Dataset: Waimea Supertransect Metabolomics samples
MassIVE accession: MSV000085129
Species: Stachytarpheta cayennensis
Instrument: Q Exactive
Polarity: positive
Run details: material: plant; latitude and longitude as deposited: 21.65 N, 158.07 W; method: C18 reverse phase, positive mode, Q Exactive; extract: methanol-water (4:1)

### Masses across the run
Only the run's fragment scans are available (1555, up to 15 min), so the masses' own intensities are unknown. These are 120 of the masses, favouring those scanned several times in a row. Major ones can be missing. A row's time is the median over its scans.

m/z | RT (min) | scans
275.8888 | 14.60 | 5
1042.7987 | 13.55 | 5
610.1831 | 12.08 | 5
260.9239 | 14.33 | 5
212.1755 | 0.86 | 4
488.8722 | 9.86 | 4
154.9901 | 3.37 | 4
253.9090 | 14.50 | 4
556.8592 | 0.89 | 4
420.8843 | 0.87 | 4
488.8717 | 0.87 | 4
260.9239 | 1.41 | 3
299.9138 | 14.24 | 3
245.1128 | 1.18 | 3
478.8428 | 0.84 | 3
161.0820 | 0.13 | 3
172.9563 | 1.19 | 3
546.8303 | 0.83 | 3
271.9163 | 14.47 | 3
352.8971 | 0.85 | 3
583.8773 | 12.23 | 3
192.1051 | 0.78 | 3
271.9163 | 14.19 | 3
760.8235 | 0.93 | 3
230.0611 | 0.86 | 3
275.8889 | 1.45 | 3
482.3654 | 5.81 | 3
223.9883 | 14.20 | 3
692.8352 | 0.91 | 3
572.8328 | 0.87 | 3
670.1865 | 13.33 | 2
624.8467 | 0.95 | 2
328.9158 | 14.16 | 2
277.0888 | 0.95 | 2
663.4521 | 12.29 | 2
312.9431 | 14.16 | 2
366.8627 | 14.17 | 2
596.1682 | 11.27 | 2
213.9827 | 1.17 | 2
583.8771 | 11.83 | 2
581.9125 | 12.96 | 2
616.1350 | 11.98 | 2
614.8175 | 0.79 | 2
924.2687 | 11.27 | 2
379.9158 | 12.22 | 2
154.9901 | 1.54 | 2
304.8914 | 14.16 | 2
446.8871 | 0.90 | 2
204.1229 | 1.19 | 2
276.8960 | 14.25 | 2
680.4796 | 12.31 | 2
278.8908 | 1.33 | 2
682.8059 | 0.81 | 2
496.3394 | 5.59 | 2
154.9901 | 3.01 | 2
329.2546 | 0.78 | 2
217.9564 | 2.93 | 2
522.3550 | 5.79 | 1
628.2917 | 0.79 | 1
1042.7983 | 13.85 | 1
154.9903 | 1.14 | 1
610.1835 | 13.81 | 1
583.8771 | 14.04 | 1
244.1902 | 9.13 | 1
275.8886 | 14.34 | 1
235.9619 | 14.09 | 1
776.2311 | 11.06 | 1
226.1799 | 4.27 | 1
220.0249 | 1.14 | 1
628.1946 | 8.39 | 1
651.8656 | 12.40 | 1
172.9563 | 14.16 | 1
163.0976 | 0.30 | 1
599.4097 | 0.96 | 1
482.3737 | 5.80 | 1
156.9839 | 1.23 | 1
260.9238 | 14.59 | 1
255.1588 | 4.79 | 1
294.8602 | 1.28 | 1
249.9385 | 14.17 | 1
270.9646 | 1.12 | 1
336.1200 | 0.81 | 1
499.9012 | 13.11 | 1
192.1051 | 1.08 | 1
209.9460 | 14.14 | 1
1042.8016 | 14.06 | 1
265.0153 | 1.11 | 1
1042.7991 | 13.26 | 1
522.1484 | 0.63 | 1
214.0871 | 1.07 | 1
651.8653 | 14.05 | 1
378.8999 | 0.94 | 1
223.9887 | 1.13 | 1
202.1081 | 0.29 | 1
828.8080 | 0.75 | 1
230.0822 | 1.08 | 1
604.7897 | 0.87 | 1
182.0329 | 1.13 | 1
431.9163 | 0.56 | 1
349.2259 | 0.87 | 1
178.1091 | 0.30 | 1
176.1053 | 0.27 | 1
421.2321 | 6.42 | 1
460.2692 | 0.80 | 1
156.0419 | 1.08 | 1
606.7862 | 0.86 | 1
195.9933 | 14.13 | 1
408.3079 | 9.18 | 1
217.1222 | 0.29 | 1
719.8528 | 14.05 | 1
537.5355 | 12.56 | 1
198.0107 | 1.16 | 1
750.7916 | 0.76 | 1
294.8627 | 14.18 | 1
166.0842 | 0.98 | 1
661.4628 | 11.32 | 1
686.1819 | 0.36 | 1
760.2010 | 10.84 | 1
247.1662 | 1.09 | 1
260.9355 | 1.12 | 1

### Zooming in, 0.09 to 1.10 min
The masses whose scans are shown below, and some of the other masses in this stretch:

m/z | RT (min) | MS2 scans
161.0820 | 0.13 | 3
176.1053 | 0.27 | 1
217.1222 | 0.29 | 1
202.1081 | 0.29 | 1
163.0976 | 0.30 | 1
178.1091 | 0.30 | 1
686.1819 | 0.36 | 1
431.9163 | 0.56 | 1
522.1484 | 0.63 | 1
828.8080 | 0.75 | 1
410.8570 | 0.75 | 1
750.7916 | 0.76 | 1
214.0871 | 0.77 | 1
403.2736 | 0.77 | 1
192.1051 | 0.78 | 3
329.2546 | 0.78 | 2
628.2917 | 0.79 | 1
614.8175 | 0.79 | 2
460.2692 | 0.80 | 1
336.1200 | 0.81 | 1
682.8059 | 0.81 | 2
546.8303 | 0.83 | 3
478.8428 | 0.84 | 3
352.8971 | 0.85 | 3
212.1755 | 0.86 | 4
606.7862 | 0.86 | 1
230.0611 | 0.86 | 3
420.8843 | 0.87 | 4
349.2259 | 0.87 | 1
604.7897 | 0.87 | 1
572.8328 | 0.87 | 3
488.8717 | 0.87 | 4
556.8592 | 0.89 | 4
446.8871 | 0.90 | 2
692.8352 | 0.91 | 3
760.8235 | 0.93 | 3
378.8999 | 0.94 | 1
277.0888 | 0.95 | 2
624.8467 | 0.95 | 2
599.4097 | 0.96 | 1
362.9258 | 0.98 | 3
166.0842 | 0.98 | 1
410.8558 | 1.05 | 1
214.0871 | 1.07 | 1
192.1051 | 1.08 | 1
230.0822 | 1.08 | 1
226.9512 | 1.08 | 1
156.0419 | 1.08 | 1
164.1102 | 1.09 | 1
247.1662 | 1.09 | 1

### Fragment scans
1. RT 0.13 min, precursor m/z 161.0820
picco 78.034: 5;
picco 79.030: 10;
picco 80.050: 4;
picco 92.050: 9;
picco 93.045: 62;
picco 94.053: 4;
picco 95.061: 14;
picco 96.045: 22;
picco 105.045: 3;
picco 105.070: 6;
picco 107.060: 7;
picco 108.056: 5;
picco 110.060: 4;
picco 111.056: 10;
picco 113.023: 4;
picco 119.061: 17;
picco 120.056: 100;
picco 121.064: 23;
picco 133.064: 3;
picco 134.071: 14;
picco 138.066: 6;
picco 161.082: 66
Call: The ion is C8H9N4+.
Assigned peaks: 161.082 C8H9N4+ precursor | 134.071 C7H8N3+ (HCN lost) | 121.064 C6H7N3+• | 120.056 C6H6N3+ (C2H3N lost) | 119.061 C7H7N2+ (CH2N2 lost) | 108.056 C5H6N3+ (C3H3N lost) | 107.060 C6H7N2+ (C2H2N2 lost) | 95.061 C5H7N2+ (C3H2N2 lost) | 93.045 C5H5N2+ (C3H4N2 lost) | 92.050 C6H6N+ (C2H3N3 lost) | 79.030 C4H3N2+ (C4H6N2 lost) | 78.034 C5H4N+ (C3H5N3 lost)

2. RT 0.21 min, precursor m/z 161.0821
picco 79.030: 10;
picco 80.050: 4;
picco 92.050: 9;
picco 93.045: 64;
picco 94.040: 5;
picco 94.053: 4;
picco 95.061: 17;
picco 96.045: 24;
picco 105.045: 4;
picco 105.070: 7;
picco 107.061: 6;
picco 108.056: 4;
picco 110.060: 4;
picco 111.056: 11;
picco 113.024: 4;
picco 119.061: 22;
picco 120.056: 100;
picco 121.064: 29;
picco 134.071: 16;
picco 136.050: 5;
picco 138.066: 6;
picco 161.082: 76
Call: The ion is C8H9N4+.
Assigned peaks: 161.082 C8H9N4+ precursor | 134.071 C7H8N3+ (HCN lost) | 121.064 C6H7N3+• | 120.056 C6H6N3+ (C2H3N lost) | 119.061 C7H7N2+ (CH2N2 lost) | 107.061 C6H7N2+ (C2H2N2 lost) | 105.045 C6H5N2+ (C2H4N2 lost) | 95.061 C5H7N2+ (C3H2N2 lost) | 94.040 C4H4N3+ (C4H5N lost) | 93.045 C5H5N2+ (C3H4N2 lost) | 92.050 C6H6N+ (C2H3N3 lost) | 80.050 C5H6N+ (C3H3N3 lost) | 79.030 C4H3N2+ (C4H6N2 lost)

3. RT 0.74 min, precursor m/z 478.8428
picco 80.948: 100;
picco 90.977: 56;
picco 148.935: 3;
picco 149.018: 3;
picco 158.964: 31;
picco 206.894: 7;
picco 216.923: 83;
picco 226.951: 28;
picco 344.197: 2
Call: Likely inorganic or metal-containing ion.

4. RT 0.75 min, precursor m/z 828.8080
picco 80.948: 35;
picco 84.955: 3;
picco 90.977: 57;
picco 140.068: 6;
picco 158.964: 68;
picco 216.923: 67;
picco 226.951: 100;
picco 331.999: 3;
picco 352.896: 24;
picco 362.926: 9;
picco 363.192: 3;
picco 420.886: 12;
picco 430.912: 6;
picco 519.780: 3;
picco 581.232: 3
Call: Reads as salt cluster ion (C11H11O22ClNa13+).

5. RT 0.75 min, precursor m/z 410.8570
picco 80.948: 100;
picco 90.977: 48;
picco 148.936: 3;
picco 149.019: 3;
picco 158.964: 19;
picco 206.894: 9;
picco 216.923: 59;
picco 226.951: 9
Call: Likely inorganic or metal-containing ion.

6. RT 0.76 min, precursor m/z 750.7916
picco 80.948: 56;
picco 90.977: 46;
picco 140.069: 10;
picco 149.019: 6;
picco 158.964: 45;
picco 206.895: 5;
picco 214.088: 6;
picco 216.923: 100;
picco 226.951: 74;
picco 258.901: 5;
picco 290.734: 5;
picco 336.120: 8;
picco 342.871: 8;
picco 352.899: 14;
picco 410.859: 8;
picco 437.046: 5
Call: Reads as salt cluster ion (C9H9O18Cl2Na12+).

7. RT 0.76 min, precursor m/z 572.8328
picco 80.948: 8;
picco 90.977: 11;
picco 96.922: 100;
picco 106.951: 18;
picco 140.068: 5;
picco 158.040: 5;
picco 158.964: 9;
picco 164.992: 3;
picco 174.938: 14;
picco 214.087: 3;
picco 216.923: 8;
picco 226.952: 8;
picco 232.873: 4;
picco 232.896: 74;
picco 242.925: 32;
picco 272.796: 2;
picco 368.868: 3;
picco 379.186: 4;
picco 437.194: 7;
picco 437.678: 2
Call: Likely inorganic or metal-containing ion.

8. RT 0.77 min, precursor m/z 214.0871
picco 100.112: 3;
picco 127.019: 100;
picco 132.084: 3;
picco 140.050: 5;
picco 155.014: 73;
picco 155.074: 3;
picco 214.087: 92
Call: The ion is C8H17NNaO2S+. This ion alone may not settle the call.
Assigned peaks: 214.087 C8H17NNaO2S+ precursor | 155.014 C5H8NaO2S+ (C3H9N lost) | 140.050 C5H11NNaS+ (C3H6O2 lost) | 127.019 C4H8NaOS+ (C4H9NO lost)

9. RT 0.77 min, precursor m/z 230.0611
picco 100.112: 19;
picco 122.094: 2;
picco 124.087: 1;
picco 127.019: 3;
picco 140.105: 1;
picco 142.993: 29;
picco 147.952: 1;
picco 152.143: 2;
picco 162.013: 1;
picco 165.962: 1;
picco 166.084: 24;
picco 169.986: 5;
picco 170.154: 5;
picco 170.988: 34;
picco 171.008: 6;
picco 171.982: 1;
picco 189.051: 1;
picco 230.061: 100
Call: The ion is C8H17KNO2S+. This ion alone may not settle the call.
Assigned peaks: 230.061 C8H17KNO2S+ precursor | 170.988 C5H8KO2S+ (C3H9N lost) | 142.993 C4H8KOS+ (C4H9NO lost) | 100.112 C6H14N+ (C2H3KO2S lost)

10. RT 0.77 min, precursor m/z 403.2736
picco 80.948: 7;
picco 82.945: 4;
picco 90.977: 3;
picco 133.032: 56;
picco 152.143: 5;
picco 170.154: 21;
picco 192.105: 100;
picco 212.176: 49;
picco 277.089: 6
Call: Ranked ion formulas (unconfirmed): C19H39N4O3S+ 0.48.

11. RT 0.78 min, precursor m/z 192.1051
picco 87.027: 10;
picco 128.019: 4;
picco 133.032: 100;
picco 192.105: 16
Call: The ion is C8H18NO2S+.
Assigned peaks: 192.105 C8H18NO2S+ precursor | 133.032 C5H9O2S+ (C3H9N lost) | 87.027 C4H7S+ (C4H11NO2 lost)

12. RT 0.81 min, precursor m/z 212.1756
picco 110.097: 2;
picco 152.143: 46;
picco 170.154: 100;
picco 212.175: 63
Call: The ion is C11H22N3O+.
Assigned peaks: 212.175 C11H22N3O+ precursor | 170.154 C10H20NO+ (CH2N2 lost) | 152.143 C10H18N+ (CH4N2O lost)

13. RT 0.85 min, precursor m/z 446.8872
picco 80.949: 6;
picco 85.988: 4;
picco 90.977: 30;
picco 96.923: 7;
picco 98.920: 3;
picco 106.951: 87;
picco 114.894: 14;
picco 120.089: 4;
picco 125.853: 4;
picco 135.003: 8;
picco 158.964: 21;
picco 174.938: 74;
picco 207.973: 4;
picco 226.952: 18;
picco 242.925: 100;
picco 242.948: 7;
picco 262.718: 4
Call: Likely inorganic or metal-containing ion.

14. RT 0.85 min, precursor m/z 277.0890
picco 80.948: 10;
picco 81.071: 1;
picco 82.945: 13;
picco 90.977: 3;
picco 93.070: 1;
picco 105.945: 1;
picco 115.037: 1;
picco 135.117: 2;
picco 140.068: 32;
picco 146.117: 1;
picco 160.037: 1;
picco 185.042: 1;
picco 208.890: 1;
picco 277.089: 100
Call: The ion is C9H18NaO8+. This ion alone may not settle the call.

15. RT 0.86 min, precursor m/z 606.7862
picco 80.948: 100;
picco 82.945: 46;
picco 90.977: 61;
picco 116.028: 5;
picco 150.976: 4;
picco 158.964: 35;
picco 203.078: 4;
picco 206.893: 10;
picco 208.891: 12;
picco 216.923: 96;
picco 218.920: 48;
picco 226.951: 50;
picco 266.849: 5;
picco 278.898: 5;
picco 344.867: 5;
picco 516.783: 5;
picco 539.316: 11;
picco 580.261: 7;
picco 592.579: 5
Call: Likely inorganic or metal-containing ion.

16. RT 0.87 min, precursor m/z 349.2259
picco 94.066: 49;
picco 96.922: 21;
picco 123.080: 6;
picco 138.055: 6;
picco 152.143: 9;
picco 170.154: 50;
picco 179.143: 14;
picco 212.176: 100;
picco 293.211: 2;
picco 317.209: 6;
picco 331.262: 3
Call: Ranked ion formulas (unconfirmed): C15H33N4O3S+ 0.52. If right, neutral C15H32N4O3S, [M+H]+. Under C15H33N4O3S+: peaks explained: 212.176 C11H22N3O+, 179.143 C12H19O+, 170.154 C10H20NO+, 152.143 C10H18N+, 138.055 C7H8NO2+, 123.080 C8H11O+, 94.066 C6H8N+.

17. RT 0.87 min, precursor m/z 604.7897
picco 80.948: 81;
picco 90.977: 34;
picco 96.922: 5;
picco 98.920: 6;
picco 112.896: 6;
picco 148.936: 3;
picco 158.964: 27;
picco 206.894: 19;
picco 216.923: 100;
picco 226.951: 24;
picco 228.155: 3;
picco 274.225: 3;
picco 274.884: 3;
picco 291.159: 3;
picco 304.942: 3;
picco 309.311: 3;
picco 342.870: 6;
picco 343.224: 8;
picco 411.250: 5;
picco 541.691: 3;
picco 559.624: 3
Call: Likely inorganic or metal-containing ion.

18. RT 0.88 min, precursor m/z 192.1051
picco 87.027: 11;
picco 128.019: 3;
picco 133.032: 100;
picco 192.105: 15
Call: The ion is C8H18NO2S+.
Assigned peaks: 192.105 C8H18NO2S+ precursor | 133.032 C5H9O2S+ (C3H9N lost) | 87.027 C4H7S+ (C4H11NO2 lost)

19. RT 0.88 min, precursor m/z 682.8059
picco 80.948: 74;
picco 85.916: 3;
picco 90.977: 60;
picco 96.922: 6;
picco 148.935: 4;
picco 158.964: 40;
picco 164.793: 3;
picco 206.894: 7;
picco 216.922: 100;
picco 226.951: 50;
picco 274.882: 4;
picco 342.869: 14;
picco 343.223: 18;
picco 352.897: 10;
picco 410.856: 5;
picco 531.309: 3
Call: Likely inorganic or metal-containing ion.

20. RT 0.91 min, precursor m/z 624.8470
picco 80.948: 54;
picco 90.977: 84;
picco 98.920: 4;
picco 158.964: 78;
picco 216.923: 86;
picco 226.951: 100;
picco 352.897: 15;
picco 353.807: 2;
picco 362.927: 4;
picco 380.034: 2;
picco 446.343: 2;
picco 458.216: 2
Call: Likely inorganic or metal-containing ion.

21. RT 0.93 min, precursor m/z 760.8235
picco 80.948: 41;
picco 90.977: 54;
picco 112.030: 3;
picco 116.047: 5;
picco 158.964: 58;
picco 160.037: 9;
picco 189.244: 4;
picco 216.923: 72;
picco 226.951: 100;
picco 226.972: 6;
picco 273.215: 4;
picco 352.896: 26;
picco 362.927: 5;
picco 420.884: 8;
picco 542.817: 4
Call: Reads as salt cluster ion (C10H10O20ClNa12+).

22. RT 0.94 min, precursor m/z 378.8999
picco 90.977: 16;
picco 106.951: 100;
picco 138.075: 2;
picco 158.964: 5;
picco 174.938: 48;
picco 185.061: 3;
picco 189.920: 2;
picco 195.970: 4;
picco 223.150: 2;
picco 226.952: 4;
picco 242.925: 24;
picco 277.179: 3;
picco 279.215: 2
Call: Likely inorganic or metal-containing ion.

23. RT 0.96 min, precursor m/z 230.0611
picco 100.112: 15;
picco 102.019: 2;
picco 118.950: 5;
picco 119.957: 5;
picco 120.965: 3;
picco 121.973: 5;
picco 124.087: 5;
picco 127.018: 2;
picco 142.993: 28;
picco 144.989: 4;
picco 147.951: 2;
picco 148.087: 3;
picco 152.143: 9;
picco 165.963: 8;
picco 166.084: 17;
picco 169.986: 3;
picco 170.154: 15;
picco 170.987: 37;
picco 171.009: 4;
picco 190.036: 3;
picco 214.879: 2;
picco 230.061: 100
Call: Ion formula probably C8H17KNO2S+. This ion alone may not settle the call.
Assigned peaks: 230.061 C8H17KNO2S+ precursor | 170.987 C5H8KO2S+ (C3H9N lost) | 142.993 C4H8KOS+ (C4H9NO lost) | 100.112 C6H14N+ (C2H3KO2S lost)

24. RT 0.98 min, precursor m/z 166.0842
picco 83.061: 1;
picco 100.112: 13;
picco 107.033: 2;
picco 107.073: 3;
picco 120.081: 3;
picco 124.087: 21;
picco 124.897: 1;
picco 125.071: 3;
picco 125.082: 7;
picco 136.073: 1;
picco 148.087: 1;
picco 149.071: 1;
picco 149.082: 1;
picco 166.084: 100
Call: No confident match or formula.

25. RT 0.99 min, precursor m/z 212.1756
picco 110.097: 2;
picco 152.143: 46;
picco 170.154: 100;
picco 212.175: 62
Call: Likely formula C11H21N3O ([M+H]+, ion C11H22N3O+).
Assigned peaks: 212.175 C11H22N3O+ precursor | 170.154 C10H20NO+ (CH2N2 lost) | 152.143 C10H18N+ (CH4N2O lost)

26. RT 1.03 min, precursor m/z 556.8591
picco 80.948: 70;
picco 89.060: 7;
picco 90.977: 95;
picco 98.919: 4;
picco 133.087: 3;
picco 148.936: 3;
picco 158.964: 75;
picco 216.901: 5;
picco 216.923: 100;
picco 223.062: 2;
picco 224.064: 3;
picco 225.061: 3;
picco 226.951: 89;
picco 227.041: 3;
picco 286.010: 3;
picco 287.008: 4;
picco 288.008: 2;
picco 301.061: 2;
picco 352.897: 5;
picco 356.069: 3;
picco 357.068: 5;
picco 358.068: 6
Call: Likely inorganic or metal-containing ion.

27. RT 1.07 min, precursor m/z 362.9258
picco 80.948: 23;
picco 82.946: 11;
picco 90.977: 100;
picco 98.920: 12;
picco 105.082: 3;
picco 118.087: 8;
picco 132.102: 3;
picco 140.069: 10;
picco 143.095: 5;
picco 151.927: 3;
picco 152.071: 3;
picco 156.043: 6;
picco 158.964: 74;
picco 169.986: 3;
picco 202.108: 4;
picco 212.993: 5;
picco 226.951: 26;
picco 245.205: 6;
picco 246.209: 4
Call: Likely salt cluster ion.

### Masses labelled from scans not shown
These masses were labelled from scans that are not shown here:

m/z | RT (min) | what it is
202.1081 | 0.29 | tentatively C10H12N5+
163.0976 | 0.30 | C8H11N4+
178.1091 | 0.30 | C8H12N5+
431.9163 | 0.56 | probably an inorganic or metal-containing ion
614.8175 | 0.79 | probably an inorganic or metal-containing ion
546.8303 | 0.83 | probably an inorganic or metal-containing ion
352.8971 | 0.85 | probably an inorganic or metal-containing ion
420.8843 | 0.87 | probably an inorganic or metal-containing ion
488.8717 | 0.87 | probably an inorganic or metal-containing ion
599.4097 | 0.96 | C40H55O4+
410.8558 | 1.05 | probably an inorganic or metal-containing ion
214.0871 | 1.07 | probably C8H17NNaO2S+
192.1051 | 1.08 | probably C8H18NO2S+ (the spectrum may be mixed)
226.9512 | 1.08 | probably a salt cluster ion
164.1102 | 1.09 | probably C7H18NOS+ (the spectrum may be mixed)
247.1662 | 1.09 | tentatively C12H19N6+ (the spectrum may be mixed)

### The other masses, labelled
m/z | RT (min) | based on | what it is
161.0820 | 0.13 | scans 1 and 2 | C8H9N4+
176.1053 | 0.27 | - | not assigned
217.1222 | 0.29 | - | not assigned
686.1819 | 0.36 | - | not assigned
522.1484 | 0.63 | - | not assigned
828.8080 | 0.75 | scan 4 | probably a salt cluster ion
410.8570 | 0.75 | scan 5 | probably an inorganic or metal-containing ion
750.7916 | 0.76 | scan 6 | probably a salt cluster ion
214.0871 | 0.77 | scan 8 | probably C8H17NNaO2S+
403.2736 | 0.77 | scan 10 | not assigned
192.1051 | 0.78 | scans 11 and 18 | C8H18NO2S+
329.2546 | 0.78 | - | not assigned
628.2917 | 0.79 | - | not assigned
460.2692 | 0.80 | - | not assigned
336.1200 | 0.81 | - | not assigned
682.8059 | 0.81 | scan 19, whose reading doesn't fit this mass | not assigned
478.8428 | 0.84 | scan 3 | probably an inorganic or metal-containing ion
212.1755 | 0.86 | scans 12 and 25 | probably C11H21N3O [M+H]+
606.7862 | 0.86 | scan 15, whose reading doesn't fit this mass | not assigned
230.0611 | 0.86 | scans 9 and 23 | probably C8H17KNO2S+
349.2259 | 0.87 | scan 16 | not assigned
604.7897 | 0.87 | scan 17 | probably an inorganic or metal-containing ion
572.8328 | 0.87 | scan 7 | probably an inorganic or metal-containing ion
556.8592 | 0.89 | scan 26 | probably an inorganic or metal-containing ion
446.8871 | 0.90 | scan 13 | probably an inorganic or metal-containing ion
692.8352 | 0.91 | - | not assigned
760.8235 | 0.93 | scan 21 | probably a salt cluster ion
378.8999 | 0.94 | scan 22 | probably an inorganic or metal-containing ion
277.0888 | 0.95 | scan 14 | probably C9H18NaO8+
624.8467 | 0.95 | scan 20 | probably an inorganic or metal-containing ion
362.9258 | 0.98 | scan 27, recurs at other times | probably a salt cluster ion (perhaps background, or a peak's tail)
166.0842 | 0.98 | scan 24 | not assigned
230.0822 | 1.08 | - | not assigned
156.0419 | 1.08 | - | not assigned